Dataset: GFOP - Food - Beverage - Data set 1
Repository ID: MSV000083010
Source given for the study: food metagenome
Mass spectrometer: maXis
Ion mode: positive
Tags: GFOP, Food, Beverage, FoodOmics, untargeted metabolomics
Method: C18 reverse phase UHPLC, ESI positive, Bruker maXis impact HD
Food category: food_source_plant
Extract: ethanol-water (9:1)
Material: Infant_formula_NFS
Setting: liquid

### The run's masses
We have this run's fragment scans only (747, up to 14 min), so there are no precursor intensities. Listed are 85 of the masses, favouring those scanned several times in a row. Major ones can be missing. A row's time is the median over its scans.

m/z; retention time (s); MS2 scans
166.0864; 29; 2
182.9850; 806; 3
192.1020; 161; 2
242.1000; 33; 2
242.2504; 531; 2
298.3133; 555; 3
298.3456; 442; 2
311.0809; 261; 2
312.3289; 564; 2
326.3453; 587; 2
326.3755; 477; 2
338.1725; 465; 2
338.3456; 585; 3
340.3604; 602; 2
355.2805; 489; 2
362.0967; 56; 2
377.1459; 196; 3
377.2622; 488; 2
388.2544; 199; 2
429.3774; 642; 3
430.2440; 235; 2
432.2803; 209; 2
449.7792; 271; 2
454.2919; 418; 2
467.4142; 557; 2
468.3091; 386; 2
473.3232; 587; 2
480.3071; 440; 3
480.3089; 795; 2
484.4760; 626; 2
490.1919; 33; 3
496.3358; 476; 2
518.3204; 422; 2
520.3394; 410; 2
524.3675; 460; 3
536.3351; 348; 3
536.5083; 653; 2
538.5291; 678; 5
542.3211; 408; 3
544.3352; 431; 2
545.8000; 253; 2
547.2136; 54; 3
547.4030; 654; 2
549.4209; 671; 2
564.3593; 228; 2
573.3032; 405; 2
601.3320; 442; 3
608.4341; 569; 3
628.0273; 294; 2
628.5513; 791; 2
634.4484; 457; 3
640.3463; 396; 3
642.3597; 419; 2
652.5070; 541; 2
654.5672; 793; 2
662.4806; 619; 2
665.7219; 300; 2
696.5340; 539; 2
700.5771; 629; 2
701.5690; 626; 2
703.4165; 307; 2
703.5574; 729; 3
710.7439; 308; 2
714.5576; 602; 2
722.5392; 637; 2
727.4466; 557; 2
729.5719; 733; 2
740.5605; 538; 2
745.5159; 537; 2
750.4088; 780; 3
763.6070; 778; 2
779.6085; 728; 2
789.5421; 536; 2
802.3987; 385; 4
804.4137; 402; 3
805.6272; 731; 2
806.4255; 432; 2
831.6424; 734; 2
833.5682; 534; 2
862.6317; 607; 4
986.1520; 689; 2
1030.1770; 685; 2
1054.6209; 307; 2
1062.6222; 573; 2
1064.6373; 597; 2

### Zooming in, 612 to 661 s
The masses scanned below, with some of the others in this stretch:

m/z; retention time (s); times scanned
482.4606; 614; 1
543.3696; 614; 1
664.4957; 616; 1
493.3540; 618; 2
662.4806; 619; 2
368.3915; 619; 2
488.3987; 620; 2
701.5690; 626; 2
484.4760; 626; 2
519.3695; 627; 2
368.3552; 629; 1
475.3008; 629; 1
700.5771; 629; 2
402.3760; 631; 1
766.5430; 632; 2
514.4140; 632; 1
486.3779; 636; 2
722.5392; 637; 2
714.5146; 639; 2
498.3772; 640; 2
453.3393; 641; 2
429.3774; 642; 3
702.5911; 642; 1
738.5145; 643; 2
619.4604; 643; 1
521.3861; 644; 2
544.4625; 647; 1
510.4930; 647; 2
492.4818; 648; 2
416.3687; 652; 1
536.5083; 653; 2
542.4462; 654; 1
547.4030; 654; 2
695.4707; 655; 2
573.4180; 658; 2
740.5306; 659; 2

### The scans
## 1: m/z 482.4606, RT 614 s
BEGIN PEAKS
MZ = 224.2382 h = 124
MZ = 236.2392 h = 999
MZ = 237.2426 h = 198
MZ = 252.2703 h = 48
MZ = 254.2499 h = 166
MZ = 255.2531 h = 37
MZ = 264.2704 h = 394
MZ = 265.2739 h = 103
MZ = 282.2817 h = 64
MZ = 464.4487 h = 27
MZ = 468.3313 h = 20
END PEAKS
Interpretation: C30H60NO3+; most likely C30H59NO3 as [M+H]+. No structure assigned. Likely class: Sphingolipids.
Assigned peaks:
  224.2382 = C15H30N+
  236.2392 = C16H30N+
  252.2703 = C17H34N+
  254.2499 = C16H32NO+
  264.2704 = C18H34N+

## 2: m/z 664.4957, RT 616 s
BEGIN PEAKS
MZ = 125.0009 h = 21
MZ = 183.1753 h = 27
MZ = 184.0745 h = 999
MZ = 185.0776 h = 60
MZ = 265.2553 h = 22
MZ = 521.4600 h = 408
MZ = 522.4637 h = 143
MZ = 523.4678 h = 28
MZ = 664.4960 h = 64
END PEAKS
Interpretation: Lipid: PC 27:0 (C35H70NO8P, [M+H]+).
Assigned peaks:
  184.0745 = C5H15NO4P+
  521.4600 = C33H61O4+
  664.4960 = precursor

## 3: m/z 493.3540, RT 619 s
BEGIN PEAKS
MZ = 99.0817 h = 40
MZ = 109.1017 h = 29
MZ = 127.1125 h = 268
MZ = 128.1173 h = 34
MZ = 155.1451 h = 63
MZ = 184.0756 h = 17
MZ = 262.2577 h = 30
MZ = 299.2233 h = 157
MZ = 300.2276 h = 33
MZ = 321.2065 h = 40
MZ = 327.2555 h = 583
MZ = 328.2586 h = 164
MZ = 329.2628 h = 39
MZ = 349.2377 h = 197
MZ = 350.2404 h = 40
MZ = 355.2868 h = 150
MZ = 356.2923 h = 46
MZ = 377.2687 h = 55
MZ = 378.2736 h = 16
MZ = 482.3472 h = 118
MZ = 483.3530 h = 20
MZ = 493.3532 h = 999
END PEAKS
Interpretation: C27H50NaO6+; most likely C27H50O6 as [M+Na]+. No structure assigned. Likely class: Glycerolipids.
Assigned peaks:
  99.0817 = C6H11O+
  109.1017 = C8H13+
  127.1125 = C8H15O+
  299.2233 = C17H31O4+
  321.2065 = C17H30NaO4+
  327.2555 = C19H35O4+
  349.2377 = C19H34NaO4+
  355.2868 = C21H39O4+
  377.2687 = C21H38NaO4+
  493.3532 = precursor

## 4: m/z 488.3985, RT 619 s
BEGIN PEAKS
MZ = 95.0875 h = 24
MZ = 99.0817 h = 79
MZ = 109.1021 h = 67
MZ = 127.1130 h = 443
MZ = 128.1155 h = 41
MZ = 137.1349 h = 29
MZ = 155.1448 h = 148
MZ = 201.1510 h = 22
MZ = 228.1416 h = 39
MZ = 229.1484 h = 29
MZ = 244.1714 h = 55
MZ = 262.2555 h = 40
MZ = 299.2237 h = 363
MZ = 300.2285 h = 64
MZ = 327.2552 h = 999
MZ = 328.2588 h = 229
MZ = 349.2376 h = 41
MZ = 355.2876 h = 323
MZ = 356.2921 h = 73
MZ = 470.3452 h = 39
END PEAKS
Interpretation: Comes out with scan 3, and together they fit one molecule, C27H50O6, as [M+Na]+ there and [M+NH4]+ here. So this ion is probably C27H54NO6+.
Assigned peaks:
  99.0817 = C6H11O+
  109.1021 = C8H13+
  127.1130 = C8H15O+
  244.1714 = C16H22NO+
  299.2237 = C17H31O4+
  327.2552 = C19H35O4+
  355.2876 = C24H37NO+•

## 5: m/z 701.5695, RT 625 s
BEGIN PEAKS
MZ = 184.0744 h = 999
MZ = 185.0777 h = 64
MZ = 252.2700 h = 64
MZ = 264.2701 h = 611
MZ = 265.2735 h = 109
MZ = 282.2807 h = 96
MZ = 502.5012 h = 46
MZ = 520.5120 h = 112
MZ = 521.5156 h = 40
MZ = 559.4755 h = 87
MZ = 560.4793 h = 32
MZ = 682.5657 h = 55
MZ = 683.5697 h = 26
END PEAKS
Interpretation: Ranked ion formulas (unconfirmed): C39H77N2O8+ 0.15.

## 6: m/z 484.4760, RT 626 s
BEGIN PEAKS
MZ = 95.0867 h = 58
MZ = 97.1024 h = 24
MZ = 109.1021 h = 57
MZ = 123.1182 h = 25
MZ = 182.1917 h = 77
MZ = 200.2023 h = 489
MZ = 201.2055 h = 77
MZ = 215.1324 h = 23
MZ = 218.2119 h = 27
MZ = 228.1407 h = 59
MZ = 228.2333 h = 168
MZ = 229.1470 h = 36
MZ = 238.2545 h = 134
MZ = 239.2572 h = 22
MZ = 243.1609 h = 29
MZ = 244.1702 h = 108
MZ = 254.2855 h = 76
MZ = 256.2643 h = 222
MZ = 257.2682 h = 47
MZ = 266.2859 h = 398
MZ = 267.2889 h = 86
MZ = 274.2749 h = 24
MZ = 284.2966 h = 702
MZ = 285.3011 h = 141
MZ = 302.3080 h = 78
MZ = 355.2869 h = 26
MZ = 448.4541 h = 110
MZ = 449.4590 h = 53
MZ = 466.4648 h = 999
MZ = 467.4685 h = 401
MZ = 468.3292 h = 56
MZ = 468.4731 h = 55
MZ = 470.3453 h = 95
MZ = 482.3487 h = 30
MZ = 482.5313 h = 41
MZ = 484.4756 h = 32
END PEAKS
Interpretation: Tentatively the lipid Cer 30:0;O2 (C30H61NO3, [M+H]+).
Assigned peaks:
  95.0867 = C7H11+
  109.1021 = C8H13+
  182.1917 = C12H24N+
  200.2023 = C12H26NO+
  228.2333 = C14H30NO+
  238.2545 = C16H32N+
  254.2855 = C17H36N+
  256.2643 = C16H34NO+
  266.2859 = C18H36N+
  284.2966 = C18H38NO+
  302.3080 = C18H40NO2+
  448.4541 = C30H58NO+ (loss of 2 H2O)
  466.4648 = C30H60NO2+ (loss of H2O)
  484.4756 = precursor

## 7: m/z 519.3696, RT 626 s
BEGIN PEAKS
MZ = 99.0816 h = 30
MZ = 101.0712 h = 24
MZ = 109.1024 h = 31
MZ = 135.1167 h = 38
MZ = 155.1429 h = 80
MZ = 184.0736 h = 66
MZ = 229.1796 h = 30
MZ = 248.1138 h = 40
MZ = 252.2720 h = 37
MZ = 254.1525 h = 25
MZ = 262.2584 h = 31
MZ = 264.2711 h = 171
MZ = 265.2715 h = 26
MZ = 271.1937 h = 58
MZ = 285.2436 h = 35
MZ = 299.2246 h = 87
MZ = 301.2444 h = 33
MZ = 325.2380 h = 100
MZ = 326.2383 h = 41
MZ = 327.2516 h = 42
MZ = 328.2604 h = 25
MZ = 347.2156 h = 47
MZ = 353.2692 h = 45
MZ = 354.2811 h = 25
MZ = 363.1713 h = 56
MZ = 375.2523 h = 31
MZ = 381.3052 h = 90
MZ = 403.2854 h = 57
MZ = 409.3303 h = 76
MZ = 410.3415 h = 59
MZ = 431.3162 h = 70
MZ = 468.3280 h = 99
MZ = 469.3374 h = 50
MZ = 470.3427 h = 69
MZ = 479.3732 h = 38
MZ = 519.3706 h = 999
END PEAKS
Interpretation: Fragments with one fitting formula: 135.1167 C10H15+, 109.1024 C8H13+, 101.0712 C4H9N2O+, 99.0816 C6H11O+.

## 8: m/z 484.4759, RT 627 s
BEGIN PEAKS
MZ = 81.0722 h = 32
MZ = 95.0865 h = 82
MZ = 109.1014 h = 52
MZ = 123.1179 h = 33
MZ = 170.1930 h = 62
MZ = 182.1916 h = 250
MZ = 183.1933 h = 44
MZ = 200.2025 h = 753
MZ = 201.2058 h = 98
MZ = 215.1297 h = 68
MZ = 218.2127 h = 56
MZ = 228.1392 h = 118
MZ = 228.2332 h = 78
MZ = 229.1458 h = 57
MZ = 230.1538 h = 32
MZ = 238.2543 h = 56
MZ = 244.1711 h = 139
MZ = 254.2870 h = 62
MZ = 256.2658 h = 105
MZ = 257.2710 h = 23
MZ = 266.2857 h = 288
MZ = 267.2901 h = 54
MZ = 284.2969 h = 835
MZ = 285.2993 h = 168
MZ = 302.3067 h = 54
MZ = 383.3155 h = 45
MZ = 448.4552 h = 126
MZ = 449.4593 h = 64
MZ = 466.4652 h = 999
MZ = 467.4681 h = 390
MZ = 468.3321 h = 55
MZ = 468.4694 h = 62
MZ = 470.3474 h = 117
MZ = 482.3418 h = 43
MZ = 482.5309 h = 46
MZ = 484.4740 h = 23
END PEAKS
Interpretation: Tentatively the lipid Cer 30:0;O2 (C30H61NO3, [M+H]+).
Assigned peaks:
  95.0865 = C7H11+
  109.1014 = C8H13+
  182.1916 = C12H24N+
  200.2025 = C12H26NO+
  218.2127 = C12H28NO2+
  228.2332 = C14H30NO+
  238.2543 = C16H32N+
  256.2658 = C16H34NO+
  266.2857 = C18H36N+
  284.2969 = C18H38NO+
  302.3067 = C18H40NO2+
  448.4552 = C30H58NO+ (loss of 2 H2O)
  466.4652 = C30H60NO2+ (loss of H2O)
  484.4740 = precursor

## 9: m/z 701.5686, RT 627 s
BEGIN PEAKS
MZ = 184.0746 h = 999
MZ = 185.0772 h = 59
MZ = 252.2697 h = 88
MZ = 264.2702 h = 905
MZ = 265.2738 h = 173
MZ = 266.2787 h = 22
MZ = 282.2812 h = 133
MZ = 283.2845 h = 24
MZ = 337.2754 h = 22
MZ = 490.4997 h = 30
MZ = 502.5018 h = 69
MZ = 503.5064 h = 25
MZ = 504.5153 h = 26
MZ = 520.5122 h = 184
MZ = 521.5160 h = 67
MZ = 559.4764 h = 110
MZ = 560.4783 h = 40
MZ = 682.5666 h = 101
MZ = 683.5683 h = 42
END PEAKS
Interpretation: Ranked ion formulas (unconfirmed): C39H77N2O8+ 0.29.

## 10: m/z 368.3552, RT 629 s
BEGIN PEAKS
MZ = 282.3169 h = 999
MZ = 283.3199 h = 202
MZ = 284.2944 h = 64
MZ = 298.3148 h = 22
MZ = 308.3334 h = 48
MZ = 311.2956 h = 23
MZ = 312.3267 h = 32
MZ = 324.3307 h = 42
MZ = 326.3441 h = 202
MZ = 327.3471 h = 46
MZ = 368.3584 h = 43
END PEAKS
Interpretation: The ion is C23H46NO2+.
Assigned peaks:
  282.3169 = C19H40N+ (loss of C4H6O2)
  284.2944 = C18H38NO+ (loss of C5H8O)
  308.3334 = C21H42N+ (loss of C2H4O2)
  326.3441 = C21H44NO+ (loss of C2H2O)

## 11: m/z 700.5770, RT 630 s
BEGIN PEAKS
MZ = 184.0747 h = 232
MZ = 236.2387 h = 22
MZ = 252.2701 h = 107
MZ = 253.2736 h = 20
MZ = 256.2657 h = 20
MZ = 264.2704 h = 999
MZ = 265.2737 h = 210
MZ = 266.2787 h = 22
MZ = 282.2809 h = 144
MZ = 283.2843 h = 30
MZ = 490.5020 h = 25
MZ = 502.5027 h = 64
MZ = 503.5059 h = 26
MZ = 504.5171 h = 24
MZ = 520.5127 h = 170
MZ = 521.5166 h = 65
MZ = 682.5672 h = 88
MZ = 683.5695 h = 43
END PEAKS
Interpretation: Tentative: HexCer 18:1;O2/16:0 (C40H77NO8, [M+H]+).
Assigned peaks:
  252.2701 = C17H34N+
  256.2657 = C16H34NO+
  264.2704 = C18H34N+
  282.2809 = C18H36NO+
  490.5020 = C33H64NO+
  502.5027 = C34H64NO+
  682.5672 = C40H76NO7+ (loss of H2O)

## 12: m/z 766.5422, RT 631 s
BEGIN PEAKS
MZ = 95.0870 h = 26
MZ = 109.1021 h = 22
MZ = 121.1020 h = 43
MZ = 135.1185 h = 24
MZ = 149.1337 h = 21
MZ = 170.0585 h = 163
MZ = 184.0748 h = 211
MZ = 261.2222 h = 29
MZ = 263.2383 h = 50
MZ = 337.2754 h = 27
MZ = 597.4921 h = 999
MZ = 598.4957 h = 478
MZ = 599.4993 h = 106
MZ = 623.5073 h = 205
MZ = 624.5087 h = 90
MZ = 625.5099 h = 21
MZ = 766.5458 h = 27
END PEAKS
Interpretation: C43H77NO8P+; most likely C43H76NO8P as [M+H]+. No structure assigned. Likely class: Glycerophospholipids.
Assigned peaks:
  121.1020 = C9H13+
  170.0585 = C4H13NO4P+
  184.0748 = C5H15NO4P+
  263.2383 = C18H31O+
  597.4921 = C39H65O4+
  623.5073 = C41H67O4+
Ranked candidates for C43H76NO8P [M+H]+:
  CCC=CCC=CCC=CCC=CCCCCC(=O)OC(COC(=O)CCCCCCCCCC=CCCCCCC)COP(=O)(O)OCCN(C)C: 0.18
  none of these: 0.82

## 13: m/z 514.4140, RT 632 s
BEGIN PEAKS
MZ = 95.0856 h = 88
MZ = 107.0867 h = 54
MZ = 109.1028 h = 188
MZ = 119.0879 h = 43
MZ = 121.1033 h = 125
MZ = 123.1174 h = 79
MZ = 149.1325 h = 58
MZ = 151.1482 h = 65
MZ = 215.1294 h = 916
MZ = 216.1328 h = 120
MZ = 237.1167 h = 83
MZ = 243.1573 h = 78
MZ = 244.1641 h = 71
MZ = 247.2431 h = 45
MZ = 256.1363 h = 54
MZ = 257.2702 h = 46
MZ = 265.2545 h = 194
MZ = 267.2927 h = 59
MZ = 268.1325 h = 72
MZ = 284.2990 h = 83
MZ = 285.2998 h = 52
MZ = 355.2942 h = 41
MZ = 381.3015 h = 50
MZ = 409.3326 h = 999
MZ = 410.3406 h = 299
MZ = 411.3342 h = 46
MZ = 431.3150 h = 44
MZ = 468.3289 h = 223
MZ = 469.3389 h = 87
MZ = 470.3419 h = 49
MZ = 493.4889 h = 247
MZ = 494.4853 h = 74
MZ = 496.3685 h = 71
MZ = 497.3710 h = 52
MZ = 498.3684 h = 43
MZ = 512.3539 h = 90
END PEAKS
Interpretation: Fragments with one fitting formula: 151.1482 C11H19+, 149.1325 C11H17+, 123.1174 C9H15+, 107.0867 C8H11+, 95.0856 C7H11+.

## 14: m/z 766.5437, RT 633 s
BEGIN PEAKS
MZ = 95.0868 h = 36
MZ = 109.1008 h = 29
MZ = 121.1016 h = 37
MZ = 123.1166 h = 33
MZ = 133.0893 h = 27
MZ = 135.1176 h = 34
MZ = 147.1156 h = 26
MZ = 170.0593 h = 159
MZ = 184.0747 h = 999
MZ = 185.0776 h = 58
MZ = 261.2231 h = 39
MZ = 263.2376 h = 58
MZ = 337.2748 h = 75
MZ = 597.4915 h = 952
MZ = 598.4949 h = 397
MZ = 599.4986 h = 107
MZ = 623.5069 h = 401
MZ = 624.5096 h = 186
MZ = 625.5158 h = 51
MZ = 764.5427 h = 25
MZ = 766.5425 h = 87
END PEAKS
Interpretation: C43H77NO8P+; most likely C43H76NO8P as [M+H]+. No structure assigned. Likely class: Glycerophospholipids.
Assigned peaks:
  184.0747 = C5H15NO4P+
  263.2376 = C18H31O+
  337.2748 = C21H37O3+
  597.4915 = C39H65O4+
  623.5069 = C41H67O4+
  766.5425 = precursor
Ranked candidates for C43H76NO8P [M+H]+:
  CCC=CCC=CCC=CCC=CCCCCC(=O)OC(COC(=O)CCCCCCCCCC=CCCCCCC)COP(=O)(O)OCCN(C)C: 0.18
  none of these: 0.82

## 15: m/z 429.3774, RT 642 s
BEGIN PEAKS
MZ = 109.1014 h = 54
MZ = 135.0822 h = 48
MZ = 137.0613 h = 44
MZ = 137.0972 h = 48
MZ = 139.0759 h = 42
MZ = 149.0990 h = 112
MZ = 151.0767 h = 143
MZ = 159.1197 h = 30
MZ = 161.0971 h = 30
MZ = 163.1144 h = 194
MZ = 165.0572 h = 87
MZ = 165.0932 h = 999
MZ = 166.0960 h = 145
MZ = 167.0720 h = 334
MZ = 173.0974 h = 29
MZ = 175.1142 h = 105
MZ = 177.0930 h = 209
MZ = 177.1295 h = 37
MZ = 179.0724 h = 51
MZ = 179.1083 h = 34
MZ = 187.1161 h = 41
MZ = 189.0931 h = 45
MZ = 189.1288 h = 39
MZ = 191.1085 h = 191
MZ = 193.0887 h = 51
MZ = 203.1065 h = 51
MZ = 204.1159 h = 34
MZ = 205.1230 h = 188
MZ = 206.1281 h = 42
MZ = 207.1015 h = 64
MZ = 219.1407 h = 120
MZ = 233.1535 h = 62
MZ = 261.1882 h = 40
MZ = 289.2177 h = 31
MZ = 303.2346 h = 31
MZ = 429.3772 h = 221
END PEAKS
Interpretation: Fragments with one fitting formula: 151.0767 C9H11O2+, 109.1014 C8H13+.

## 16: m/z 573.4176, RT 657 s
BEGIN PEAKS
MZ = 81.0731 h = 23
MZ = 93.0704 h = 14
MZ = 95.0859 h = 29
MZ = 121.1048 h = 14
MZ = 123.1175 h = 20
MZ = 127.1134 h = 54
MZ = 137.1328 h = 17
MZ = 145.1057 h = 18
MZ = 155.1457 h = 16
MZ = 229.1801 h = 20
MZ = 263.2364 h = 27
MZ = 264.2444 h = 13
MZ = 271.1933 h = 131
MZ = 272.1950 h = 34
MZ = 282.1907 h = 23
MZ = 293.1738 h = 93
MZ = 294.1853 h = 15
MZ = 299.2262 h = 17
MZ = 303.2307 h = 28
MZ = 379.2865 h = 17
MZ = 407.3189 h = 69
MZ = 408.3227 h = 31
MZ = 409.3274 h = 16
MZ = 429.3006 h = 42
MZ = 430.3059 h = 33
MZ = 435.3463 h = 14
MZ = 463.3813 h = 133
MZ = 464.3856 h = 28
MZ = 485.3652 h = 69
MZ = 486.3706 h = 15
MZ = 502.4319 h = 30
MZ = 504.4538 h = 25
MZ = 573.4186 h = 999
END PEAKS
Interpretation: Fragments with one fitting formula: 137.1328 C10H17+, 123.1175 C9H15+, 95.0859 C7H11+, 93.0704 C7H9+.

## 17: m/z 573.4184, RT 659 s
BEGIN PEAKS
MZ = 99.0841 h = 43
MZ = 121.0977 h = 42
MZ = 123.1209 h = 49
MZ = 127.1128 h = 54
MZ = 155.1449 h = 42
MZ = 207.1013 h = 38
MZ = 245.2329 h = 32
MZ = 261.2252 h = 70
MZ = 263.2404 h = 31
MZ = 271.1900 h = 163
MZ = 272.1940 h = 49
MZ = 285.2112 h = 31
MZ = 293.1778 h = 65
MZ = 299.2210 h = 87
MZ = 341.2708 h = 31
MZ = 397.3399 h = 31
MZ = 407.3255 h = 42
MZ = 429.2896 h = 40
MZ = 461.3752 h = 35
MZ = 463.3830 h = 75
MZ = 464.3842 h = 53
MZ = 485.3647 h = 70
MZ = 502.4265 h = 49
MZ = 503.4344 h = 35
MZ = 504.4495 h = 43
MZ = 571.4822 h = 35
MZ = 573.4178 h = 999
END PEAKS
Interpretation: Fragments with one fitting formula: 127.1128 C8H15O+, 121.0977 C4H13N2O2+.

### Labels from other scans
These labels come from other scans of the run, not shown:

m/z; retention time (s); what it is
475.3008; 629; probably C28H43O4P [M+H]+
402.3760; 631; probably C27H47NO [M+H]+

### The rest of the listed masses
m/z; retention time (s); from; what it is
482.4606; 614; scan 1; probably C30H59NO3 [M+H]+
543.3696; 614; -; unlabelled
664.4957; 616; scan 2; PC 27:0, C35H70NO8P [M+H]+
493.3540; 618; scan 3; probably C27H50O6 [M+Na]+
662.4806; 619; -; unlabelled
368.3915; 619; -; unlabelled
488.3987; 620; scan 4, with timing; probably [M+NH4]+ of the molecule that gives 493.3540 (C27H50O6)
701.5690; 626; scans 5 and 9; unlabelled
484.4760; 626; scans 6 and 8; tentatively Cer 30:0;O2, C30H61NO3 [M+H]+
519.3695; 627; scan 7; unlabelled
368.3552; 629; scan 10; C23H46NO2+
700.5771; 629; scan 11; tentatively HexCer 18:1;O2/16:0 or an isomer, C40H77NO8 [M+H]+
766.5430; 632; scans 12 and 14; probably C43H76NO8P [M+H]+
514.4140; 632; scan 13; unlabelled
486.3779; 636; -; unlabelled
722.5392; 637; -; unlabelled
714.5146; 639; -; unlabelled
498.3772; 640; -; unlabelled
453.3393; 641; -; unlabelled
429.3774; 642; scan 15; unlabelled
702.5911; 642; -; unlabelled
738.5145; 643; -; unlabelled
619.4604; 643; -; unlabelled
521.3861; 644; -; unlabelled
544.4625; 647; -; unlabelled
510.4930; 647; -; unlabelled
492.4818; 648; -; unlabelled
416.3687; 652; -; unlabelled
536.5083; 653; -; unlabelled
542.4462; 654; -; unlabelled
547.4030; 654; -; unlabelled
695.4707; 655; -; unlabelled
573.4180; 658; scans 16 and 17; unlabelled
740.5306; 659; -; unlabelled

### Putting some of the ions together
- At 618 s, 2 masses probably come from one molecule, C27H50O6: 493.3540 [M+Na]+ and 488.3987 [M+NH4]+.